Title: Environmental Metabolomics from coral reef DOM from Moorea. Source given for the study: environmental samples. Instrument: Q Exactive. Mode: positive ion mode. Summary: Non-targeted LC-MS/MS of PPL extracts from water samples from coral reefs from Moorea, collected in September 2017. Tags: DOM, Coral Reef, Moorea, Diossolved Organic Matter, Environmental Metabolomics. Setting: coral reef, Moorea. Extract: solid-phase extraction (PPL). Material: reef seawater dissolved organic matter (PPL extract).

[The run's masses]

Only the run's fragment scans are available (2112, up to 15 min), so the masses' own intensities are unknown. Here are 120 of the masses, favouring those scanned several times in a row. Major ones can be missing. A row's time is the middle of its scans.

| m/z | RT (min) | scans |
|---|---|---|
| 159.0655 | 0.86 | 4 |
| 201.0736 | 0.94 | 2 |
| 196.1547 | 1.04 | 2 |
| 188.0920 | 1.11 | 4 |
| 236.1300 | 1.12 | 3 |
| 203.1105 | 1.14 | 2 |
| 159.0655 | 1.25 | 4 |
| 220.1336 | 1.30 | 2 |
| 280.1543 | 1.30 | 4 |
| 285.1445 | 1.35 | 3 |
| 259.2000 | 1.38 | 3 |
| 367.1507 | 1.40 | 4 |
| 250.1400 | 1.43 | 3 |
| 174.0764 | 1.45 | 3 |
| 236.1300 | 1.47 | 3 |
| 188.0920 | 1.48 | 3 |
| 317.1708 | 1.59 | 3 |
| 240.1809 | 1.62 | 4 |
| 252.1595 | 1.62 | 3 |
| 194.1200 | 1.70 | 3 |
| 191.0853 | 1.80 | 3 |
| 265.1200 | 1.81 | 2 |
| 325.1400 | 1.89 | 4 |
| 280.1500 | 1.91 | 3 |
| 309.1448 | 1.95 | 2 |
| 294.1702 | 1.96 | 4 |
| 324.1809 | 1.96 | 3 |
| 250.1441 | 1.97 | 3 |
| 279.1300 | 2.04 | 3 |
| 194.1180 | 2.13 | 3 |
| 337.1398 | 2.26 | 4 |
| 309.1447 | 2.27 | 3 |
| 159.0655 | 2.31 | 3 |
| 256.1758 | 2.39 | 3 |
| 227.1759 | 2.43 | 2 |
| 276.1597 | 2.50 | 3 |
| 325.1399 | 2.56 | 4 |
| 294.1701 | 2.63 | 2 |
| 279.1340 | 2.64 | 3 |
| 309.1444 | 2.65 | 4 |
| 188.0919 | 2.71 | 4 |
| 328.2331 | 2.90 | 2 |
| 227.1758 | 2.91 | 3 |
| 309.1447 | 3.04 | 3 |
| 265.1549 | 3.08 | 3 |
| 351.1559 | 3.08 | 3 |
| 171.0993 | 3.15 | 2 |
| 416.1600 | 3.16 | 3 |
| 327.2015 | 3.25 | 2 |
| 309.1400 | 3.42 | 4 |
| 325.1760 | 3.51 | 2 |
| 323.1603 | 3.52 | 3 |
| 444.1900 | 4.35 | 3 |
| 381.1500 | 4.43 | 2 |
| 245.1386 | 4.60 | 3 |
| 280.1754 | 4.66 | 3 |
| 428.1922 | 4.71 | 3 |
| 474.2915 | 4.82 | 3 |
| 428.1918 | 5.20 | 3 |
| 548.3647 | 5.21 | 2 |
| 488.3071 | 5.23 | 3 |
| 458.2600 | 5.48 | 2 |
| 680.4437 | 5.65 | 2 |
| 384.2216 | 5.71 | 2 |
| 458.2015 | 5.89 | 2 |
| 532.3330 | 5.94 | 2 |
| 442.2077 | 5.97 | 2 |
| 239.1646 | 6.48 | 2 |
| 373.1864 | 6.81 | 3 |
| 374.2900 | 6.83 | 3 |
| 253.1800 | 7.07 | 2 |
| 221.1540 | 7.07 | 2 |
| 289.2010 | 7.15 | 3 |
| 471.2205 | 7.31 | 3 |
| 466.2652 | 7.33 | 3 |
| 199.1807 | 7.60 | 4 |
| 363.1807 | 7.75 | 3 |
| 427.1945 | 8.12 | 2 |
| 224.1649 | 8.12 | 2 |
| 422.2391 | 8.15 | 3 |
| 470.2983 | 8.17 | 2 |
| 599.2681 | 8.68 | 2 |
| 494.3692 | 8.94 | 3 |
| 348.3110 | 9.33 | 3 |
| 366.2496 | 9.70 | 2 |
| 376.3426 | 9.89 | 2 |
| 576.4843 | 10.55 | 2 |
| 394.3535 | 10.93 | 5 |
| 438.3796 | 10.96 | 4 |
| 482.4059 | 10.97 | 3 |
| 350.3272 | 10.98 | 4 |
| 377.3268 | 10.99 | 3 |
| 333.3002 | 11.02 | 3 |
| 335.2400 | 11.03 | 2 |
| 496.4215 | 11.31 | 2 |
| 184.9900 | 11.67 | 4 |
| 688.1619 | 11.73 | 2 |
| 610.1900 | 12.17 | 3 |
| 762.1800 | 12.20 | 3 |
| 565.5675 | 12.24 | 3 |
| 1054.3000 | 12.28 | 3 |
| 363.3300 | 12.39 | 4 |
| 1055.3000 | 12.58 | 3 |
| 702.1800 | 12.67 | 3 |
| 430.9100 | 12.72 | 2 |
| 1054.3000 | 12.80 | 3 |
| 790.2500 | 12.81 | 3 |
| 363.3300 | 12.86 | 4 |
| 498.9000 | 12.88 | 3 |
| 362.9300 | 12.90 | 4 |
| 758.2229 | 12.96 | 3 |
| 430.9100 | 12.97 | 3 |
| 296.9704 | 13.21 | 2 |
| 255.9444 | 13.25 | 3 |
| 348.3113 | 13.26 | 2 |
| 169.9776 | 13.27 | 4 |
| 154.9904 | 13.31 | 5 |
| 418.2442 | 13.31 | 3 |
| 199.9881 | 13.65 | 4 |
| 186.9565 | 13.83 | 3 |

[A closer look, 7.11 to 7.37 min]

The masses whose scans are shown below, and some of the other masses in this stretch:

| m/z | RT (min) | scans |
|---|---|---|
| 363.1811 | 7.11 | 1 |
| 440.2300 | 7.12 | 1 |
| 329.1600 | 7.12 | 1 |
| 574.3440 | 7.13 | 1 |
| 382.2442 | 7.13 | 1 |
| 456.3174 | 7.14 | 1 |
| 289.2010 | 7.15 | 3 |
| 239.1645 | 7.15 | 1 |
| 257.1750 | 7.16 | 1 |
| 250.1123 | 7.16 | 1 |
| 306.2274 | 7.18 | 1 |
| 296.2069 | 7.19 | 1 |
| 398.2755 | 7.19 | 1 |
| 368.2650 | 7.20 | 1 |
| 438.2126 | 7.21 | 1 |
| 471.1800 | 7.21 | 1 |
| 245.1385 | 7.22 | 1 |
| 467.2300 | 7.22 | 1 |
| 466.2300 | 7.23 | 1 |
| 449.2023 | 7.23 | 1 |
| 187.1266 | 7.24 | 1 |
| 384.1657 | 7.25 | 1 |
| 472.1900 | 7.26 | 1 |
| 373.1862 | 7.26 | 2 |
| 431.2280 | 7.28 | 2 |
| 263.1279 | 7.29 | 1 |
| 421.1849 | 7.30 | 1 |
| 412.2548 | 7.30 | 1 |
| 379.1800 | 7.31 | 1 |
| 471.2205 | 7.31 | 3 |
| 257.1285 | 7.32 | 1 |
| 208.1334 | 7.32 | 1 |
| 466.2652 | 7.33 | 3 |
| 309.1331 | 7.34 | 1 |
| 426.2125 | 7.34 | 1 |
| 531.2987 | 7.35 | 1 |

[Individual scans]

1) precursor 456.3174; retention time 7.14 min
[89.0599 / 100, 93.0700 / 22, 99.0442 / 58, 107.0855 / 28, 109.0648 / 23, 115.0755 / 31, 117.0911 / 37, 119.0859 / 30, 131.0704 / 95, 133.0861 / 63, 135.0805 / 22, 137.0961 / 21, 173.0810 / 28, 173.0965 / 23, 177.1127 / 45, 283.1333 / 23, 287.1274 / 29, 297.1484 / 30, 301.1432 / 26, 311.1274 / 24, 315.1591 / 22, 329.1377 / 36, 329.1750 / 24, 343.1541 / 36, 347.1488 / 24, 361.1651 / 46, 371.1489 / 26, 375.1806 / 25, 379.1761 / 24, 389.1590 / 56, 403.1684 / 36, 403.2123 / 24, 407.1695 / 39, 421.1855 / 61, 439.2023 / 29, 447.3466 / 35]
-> Ion C21H46NO9+, likely [M+NH4]+ of C21H42O9; structure open. A better scan would help confirm this. Confidence 0.92.
Candidates for C21H42O9 [M+NH4]+, with the chance of each: CC(O)COC(C)COC(C)COC(C)COC(C)COC(C)COC(C)C(=O)O (in silico): 0.17; CC(O)COC(C)COC(C)COC(C)COC(C)COC(C)COCCC(=O)O: 0.07; something else: 0.76
Assigned peaks: 177.1127 = C8H17O4+; 173.0965 = C12H13O+; 173.0810 = C8H13O4+; 137.0961 = C9H13O+; 135.0805 = C9H11O+; 133.0861 = C6H13O3+; 131.0704 = C6H11O3+; 119.0859 = C9H11+; 117.0911 = C6H13O2+; 115.0755 = C6H11O2+; 109.0648 = C7H9O+; 107.0855 = C8H11+; 99.0442 = C5H7O2+; 93.0700 = C7H9+; 89.0599 = C4H9O2+

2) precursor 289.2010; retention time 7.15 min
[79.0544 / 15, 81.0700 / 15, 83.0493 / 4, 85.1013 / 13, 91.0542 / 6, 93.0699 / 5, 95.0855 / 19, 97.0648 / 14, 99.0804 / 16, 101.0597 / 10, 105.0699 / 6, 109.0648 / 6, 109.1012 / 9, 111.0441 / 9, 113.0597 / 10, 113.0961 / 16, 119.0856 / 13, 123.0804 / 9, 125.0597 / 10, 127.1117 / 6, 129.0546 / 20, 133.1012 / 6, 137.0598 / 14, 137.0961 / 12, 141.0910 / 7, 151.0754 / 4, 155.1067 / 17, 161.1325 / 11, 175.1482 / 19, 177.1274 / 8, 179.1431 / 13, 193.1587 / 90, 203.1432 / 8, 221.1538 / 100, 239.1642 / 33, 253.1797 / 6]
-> Ion C15H29O5+, likely [M+H]+ of C15H28O5; structure open. Confidence 1.00.
Assigned peaks: 253.1797 = C15H25O3+ (2 H2O lost); 239.1642 = C14H23O3+; 221.1538 = C14H21O2+; 203.1432 = C14H19O+; 193.1587 = C13H21O+; 179.1431 = C12H19O+; 177.1274 = C12H17O+; 175.1482 = C13H19+; 161.1325 = C12H17+; 155.1067 = C9H15O2+; 141.0910 = C8H13O2+; 137.0961 = C9H13O+; 137.0598 = C8H9O2+; 133.1012 = C10H13+; 129.0546 = C6H9O3+; 127.1117 = C8H15O+; 125.0597 = C7H9O2+; 123.0804 = C8H11O+; 119.0856 = C9H11+; 113.0961 = C7H13O+; 113.0597 = C6H9O2+; 111.0441 = C6H7O2+; 109.1012 = C8H13+; 109.0648 = C7H9O+; 105.0699 = C8H9+; 101.0597 = C5H9O2+; 99.0804 = C6H11O+; 97.0648 = C6H9O+; 95.0855 = C7H11+; 93.0699 = C7H9+; 91.0542 = C7H7+; 85.1013 = C6H13+; 81.0700 = C6H9+; 79.0544 = C6H7+

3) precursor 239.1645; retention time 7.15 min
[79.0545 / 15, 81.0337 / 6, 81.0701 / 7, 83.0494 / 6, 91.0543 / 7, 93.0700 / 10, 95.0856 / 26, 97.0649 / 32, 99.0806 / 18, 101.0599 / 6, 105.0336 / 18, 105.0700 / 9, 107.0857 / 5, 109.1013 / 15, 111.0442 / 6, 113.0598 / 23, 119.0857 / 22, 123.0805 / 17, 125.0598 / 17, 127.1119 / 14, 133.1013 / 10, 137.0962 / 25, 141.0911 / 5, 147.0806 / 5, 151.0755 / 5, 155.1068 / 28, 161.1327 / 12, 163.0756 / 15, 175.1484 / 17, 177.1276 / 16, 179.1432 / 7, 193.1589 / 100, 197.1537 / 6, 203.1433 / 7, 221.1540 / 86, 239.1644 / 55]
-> Ion formula C14H23O3+; adduct and structure open. Confidence 1.00.
Assigned peaks: 239.1644 = C14H23O3+ precursor; 221.1540 = C14H21O2+ (H2O lost); 203.1433 = C14H19O+ (2 H2O lost); 197.1537 = C12H21O2+ (C2H2O lost); 193.1589 = C13H21O+ (CH2O2 lost); 179.1432 = C12H19O+ (C2H4O2 lost); 177.1276 = C12H17O+ (C2H6O2 lost); 175.1484 = C13H19+ (CH2O2 + H2O lost); 161.1327 = C12H17+ (C2H6O3 lost); 155.1068 = C9H15O2+ (C5H8O lost); 151.0755 = C9H11O2+ (C5H12O lost); 141.0911 = C8H13O2+ (C6H10O lost); 137.0962 = C9H13O+; 133.1013 = C10H13+; 127.1119 = C8H15O+; 125.0598 = C7H9O2+; 123.0805 = C8H11O+; 119.0857 = C9H11+; 113.0598 = C6H9O2+; 111.0442 = C6H7O2+; 109.1013 = C8H13+; 107.0857 = C8H11+; 105.0700 = C8H9+; 105.0336 = C7H5O+; 101.0599 = C5H9O2+; 99.0806 = C6H11O+; 97.0649 = C6H9O+; 95.0856 = C7H11+; 93.0700 = C7H9+; 91.0543 = C7H7+; 83.0494 = C5H7O+; 81.0701 = C6H9+; 81.0337 = C5H5O+; 79.0545 = C6H7+

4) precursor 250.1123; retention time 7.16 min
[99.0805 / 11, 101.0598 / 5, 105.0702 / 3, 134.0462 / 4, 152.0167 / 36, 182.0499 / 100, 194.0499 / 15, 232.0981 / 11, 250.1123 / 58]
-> Tentatively N-(3-methylbut-2-enyl)-2-methylsulfanyl-7H-purin-6-amine, CSc1nc(NCC=C(C)C)c2[nH]cnc2n1 (C11H15N5S, [M+H]+). A better scan would help confirm this. Confidence 0.53.
Candidates for C11H15N5S [M+H]+, with the chance of each: N-(3-methylbut-2-enyl)-2-methylsulfanyl-7H-purin-6-amine, CSc1nc(NCC=C(C)C)c2[nH]cnc2n1: 0.53; something else: 0.47
Assigned peaks: 250.1123 = C11H16N5S+ precursor; 194.0499 = C7H8N5S+ (C4H8 lost); 182.0499 = C6H8N5S+ (C5H8 lost)

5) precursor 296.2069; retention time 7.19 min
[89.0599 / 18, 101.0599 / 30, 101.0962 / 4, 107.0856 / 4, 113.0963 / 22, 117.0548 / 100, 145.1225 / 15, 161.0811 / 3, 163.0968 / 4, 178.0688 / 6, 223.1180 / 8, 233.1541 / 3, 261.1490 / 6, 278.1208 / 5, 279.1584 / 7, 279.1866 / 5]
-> Ion C13H30NO6+, likely [M+NH4]+ of C13H26O6; structure open. Confidence 0.90.
Candidates for C13H26O6 [M+NH4]+, with the chance of each: methyl 2-[2-[2-(2-butoxyethoxy)ethoxy]ethoxy]acetate, CCCCOCCOCCOCCOCC(=O)OC: 0.44; 3-[2-[2-(2-butoxyethoxy)ethoxy]ethoxy]propanoic acid, CCCCOCCOCCOCCOCCC(=O)O: 0.03; something else: 0.53
Assigned peaks: 223.1180 = C9H19O6+ (C4H11N lost); 145.1225 = C8H17O2+; 117.0548 = C5H9O3+; 113.0963 = C7H13O+; 107.0856 = C8H11+; 101.0599 = C5H9O2+; 89.0599 = C4H9O2+

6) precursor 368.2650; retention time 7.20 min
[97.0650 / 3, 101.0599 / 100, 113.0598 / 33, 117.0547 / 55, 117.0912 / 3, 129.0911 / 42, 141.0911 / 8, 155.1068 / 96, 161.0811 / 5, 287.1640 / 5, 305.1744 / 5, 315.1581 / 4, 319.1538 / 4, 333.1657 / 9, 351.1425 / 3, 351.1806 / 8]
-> Ion C17H38NO7+, likely [M+NH4]+ of C17H34O7; structure open. A better scan would help confirm this. Confidence 0.88.
Assigned peaks: 161.0811 = C7H13O4+; 155.1068 = C9H15O2+; 141.0911 = C8H13O2+; 129.0911 = C7H13O2+; 117.0547 = C5H9O3+; 113.0598 = C6H9O2+; 101.0599 = C5H9O2+

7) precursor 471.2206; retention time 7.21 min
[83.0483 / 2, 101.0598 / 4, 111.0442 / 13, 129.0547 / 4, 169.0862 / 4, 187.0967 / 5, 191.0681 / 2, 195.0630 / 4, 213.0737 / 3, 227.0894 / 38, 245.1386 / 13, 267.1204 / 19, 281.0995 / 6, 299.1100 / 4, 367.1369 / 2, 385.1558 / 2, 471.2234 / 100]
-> Ion C21H36NaO10+, likely [M+Na]+ of C21H36O10; structure open. Confidence 0.97.
Assigned peaks: 471.2234 = C21H36NaO10+ precursor; 367.1369 = C16H24NaO8+; 299.1100 = C12H20NaO7+; 281.0995 = C12H18NaO6+; 267.1204 = C12H20NaO5+; 245.1386 = C12H21O5+; 227.0894 = C9H16NaO5+; 213.0737 = C8H14NaO5+; 195.0630 = C8H12NaO4+; 191.0681 = C9H12NaO3+; 187.0967 = C9H15O4+; 169.0862 = C9H13O3+; 129.0547 = C6H9O3+; 111.0442 = C6H7O2+; 101.0598 = C5H9O2+; 83.0483 = C5H7O+

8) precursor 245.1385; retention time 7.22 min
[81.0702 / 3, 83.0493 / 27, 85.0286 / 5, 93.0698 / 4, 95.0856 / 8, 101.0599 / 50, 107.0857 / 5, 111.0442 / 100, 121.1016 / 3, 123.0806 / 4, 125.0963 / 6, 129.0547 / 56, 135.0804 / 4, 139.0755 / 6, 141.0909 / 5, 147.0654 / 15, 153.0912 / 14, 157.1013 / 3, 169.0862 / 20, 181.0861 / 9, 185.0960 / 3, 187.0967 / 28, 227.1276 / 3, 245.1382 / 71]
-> Ion formula C12H21O5+; adduct and structure open. Confidence 0.92.
Assigned peaks: 245.1382 = C12H21O5+ precursor; 187.0967 = C9H15O4+ (C3H6O lost); 181.0861 = C10H13O3+; 169.0862 = C9H13O3+ (C3H8O2 lost); 153.0912 = C9H13O2+ (C3H8O3 lost); 147.0654 = C6H11O4+ (C6H10O lost); 141.0909 = C8H13O2+; 139.0755 = C8H11O2+; 129.0547 = C6H9O3+; 125.0963 = C8H13O+; 123.0806 = C8H11O+; 111.0442 = C6H7O2+; 107.0857 = C8H11+; 101.0599 = C5H9O2+; 95.0856 = C7H11+; 85.0286 = C4H5O2+; 83.0493 = C5H7O+

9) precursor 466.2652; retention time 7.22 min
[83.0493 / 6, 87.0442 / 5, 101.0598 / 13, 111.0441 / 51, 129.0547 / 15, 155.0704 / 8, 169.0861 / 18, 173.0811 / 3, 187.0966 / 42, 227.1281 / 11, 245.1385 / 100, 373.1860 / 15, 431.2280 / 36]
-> Comes out with scan 7, and together they fit one molecule, C21H36O10, as [M+Na]+ there and [M+NH4]+ here. So this ion is probably C21H40NO10+.
Assigned peaks: 431.2280 = C21H35O9+ (H2O + NH3 lost); 373.1860 = C18H29O8+; 245.1385 = C12H21O5+; 227.1281 = C12H19O4+; 187.0966 = C9H15O4+; 169.0861 = C9H13O3+; 155.0704 = C8H11O3+; 129.0547 = C6H9O3+; 111.0441 = C6H7O2+; 101.0598 = C5H9O2+; 87.0442 = C4H7O2+; 83.0493 = C5H7O+

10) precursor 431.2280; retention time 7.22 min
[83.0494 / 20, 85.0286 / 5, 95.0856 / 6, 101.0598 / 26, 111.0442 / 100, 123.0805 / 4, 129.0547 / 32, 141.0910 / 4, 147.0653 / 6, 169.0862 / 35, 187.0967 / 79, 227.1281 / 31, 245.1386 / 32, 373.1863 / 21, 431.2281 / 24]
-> Ion formula C21H35O9+; adduct and structure open. Confidence 0.92.
Assigned peaks: 431.2281 = C21H35O9+ precursor; 373.1863 = C18H29O8+ (C3H6O lost); 245.1386 = C12H21O5+; 227.1281 = C12H19O4+; 187.0967 = C9H15O4+; 169.0862 = C9H13O3+; 147.0653 = C6H11O4+; 141.0910 = C8H13O2+; 129.0547 = C6H9O3+; 123.0805 = C8H11O+; 111.0442 = C6H7O2+; 101.0598 = C5H9O2+; 95.0856 = C7H11+; 85.0286 = C4H5O2+; 83.0494 = C5H7O+

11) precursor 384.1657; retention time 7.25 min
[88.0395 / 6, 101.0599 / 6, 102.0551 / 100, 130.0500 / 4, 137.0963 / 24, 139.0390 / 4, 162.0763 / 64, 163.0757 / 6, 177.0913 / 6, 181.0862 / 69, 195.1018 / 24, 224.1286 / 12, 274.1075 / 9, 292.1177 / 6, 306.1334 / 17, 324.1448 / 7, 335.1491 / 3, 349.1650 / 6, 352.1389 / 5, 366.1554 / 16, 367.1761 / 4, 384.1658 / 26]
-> Ion formula C18H26NO8+; adduct and structure open. Confidence 1.00.
Assigned peaks: 384.1658 = C18H26NO8+ precursor; 366.1554 = C18H24NO7+ (H2O lost); 352.1389 = C17H22NO7+ (CH4O lost); 324.1448 = C16H22NO6+ (C2H4O2 lost); 306.1334 = C16H20NO5+ (C2H6O3 lost); 292.1177 = C15H18NO5+ (C3H8O3 lost); 274.1075 = C15H16NO4+; 224.1286 = C12H18NO3+; 195.1018 = C11H15O3+; 181.0862 = C10H13O3+; 177.0913 = C11H13O2+; 163.0757 = C10H11O2+; 162.0763 = C6H12NO4+; 137.0963 = C9H13O+; 130.0500 = C5H8NO3+; 102.0551 = C4H8NO2+; 101.0599 = C5H9O2+; 88.0395 = C3H6NO2+

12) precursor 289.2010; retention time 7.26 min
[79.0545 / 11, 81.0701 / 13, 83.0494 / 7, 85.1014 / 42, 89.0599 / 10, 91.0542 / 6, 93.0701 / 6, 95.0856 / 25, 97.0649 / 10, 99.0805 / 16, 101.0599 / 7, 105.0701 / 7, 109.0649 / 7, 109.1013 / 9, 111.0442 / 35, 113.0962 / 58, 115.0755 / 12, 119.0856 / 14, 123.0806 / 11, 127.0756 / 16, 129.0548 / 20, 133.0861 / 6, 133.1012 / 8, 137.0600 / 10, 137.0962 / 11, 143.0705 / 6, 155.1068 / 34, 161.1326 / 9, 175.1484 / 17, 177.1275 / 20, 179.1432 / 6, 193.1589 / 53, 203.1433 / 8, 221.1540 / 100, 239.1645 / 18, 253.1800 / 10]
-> Ion C15H29O5+, likely [M+H]+ of C15H28O5; structure open. Confidence 0.99.
Assigned peaks: 253.1800 = C15H25O3+ (2 H2O lost); 239.1645 = C14H23O3+; 221.1540 = C14H21O2+; 203.1433 = C14H19O+; 193.1589 = C13H21O+; 179.1432 = C12H19O+; 177.1275 = C12H17O+; 175.1484 = C13H19+; 161.1326 = C12H17+; 155.1068 = C9H15O2+; 143.0705 = C7H11O3+; 137.0962 = C9H13O+; 137.0600 = C8H9O2+; 133.1012 = C10H13+; 133.0861 = C6H13O3+; 129.0548 = C6H9O3+; 127.0756 = C7H11O2+; 123.0806 = C8H11O+; 119.0856 = C9H11+; 115.0755 = C6H11O2+; 113.0962 = C7H13O+; 111.0442 = C6H7O2+; 109.1013 = C8H13+; 109.0649 = C7H9O+; 105.0701 = C8H9+; 101.0599 = C5H9O2+; 99.0805 = C6H11O+; 97.0649 = C6H9O+; 95.0856 = C7H11+; 93.0701 = C7H9+; 91.0542 = C7H7+; 89.0599 = C4H9O2+; 85.1014 = C6H13+; 83.0494 = C5H7O+; 81.0701 = C6H9+; 79.0545 = C6H7+

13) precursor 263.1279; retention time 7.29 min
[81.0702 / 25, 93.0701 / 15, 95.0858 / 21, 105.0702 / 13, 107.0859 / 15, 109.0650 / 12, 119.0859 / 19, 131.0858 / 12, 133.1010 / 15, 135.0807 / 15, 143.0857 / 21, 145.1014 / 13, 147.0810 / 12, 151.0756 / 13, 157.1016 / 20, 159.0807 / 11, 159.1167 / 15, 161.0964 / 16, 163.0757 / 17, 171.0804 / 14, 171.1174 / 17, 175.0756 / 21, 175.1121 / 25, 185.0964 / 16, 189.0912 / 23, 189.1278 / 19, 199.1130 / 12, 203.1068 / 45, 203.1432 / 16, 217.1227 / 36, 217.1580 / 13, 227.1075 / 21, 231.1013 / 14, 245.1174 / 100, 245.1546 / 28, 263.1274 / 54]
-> Ion formula C15H19O4+; adduct and structure open. Confidence 1.00.
Assigned peaks: 263.1274 = C15H19O4+ precursor; 245.1174 = C15H17O3+ (H2O lost); 231.1013 = C14H15O3+ (CH4O lost); 227.1075 = C15H15O2+ (2 H2O lost); 217.1227 = C14H17O2+ (CH2O2 lost); 203.1068 = C13H15O2+ (C2H4O2 lost); 189.1278 = C13H17O+ (C2H2O3 lost); 189.0912 = C12H13O2+ (C3H6O2 lost); 185.0964 = C13H13O+ (C2H6O3 lost); 175.1121 = C12H15O+ (C3H4O3 lost); 175.0756 = C11H11O2+ (C4H8O2 lost); 171.1174 = C13H15+ (C2H4O4 lost); 171.0804 = C12H11O+ (C3H8O3 lost); 163.0757 = C10H11O2+; 161.0964 = C11H13O+; 159.1167 = C12H15+; 159.0807 = C11H11O+; 157.1016 = C12H13+; 151.0756 = C9H11O2+; 147.0810 = C10H11O+; 145.1014 = C11H13+; 143.0857 = C11H11+; 135.0807 = C9H11O+; 133.1010 = C10H13+; 131.0858 = C10H11+; 119.0859 = C9H11+; 109.0650 = C7H9O+; 107.0859 = C8H11+; 105.0702 = C8H9+; 95.0858 = C7H11+; 93.0701 = C7H9+; 81.0702 = C6H9+

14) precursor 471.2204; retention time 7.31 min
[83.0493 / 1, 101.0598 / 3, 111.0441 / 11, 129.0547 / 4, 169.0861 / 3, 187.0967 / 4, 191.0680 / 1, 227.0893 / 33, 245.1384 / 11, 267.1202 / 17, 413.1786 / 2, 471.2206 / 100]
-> Ion C21H36NaO10+, likely [M+Na]+ of C21H36O10; structure open. Confidence 0.99.
Assigned peaks: 471.2206 = C21H36NaO10+ precursor; 413.1786 = C18H30NaO9+ (C3H6O lost); 267.1202 = C12H20NaO5+; 245.1384 = C12H21O5+; 227.0893 = C9H16NaO5+; 187.0967 = C9H15O4+; 169.0861 = C9H13O3+; 129.0547 = C6H9O3+; 111.0441 = C6H7O2+; 101.0598 = C5H9O2+; 83.0493 = C5H7O+

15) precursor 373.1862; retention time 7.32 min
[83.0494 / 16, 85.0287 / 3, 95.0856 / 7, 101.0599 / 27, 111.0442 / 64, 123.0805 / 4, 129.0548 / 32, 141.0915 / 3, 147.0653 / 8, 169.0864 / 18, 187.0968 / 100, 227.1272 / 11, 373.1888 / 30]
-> Ion formula C18H29O8+; adduct and structure open. Confidence 0.96.
Assigned peaks: 373.1888 = C18H29O8+ precursor; 227.1272 = C12H19O4+; 187.0968 = C9H15O4+; 169.0864 = C9H13O3+; 147.0653 = C6H11O4+; 129.0548 = C6H9O3+; 111.0442 = C6H7O2+; 101.0599 = C5H9O2+; 95.0856 = C7H11+; 83.0494 = C5H7O+

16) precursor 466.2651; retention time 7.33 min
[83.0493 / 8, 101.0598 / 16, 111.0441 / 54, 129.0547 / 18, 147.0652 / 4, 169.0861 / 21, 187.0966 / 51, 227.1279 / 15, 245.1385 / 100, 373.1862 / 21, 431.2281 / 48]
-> Comes out with scan 7, and the two masses fit one molecule, C21H36O10, as [M+Na]+ there and [M+NH4]+ here. That would make the ion C21H40NO10+.
Assigned peaks: 431.2281 = C21H35O9+ (H2O + NH3 lost); 373.1862 = C18H29O8+; 245.1385 = C12H21O5+; 227.1279 = C12H19O4+; 187.0966 = C9H15O4+; 169.0861 = C9H13O3+; 147.0652 = C6H11O4+; 129.0547 = C6H9O3+; 111.0441 = C6H7O2+; 101.0598 = C5H9O2+; 83.0493 = C5H7O+

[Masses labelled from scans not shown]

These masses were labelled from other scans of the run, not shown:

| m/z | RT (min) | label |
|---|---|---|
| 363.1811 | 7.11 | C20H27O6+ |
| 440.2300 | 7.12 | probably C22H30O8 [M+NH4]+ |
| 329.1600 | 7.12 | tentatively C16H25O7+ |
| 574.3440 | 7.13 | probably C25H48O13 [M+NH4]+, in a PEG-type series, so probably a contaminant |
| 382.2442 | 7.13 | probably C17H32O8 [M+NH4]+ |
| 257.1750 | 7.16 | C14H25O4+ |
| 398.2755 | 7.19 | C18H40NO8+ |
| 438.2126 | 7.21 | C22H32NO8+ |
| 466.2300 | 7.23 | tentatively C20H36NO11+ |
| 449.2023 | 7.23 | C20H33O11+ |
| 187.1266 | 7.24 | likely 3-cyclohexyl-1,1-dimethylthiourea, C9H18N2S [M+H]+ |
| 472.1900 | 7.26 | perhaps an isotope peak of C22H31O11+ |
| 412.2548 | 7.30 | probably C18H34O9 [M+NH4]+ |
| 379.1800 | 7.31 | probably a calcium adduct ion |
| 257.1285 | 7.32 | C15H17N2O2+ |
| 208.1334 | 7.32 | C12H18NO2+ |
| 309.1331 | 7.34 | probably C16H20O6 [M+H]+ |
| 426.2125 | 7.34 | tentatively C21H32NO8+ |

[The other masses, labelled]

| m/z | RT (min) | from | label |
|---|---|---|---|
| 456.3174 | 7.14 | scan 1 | probably C21H42O9 [M+NH4]+ |
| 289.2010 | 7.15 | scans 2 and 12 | probably C15H28O5 [M+H]+ |
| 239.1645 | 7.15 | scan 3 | C14H23O3+ |
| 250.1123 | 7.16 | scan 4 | tentatively N-(3-methylbut-2-enyl)-2-methylsulfanyl-7H-purin-6-amine, C11H15N5S [M+H]+ |
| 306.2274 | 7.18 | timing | probably [M+NH4]+ of the molecule that gives 289.2010 (C15H28O5) |
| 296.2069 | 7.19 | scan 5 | probably C13H26O6 [M+NH4]+ |
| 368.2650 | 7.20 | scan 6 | probably C17H34O7 [M+NH4]+ |
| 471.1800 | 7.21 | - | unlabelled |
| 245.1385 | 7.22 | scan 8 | C12H21O5+ |
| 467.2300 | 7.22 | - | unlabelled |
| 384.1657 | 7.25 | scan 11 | C18H26NO8+ |
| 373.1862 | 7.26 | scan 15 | C18H29O8+ |
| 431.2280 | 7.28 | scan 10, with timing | probably [M+H-H2O]+ of the molecule that gives 466.2652 (C21H36O10) |
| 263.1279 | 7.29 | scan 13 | C15H19O4+ |
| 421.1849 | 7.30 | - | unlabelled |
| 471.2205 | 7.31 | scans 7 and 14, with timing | probably [M+Na]+ of the molecule that gives 466.2652 (C21H36O10) |
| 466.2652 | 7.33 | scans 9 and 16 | probably C21H36O10 [M+NH4]+ |
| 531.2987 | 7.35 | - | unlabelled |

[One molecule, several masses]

- At 7.15 min, 2 masses probably come from one molecule, C15H28O5: 289.2010 [M+H]+ and 306.2274 [M+NH4]+.
- At 7.33 min, 3 masses probably come from one molecule, C21H36O10: 466.2652 [M+NH4]+, 471.2205 [M+Na]+ and 431.2280 [M+H-H2O]+.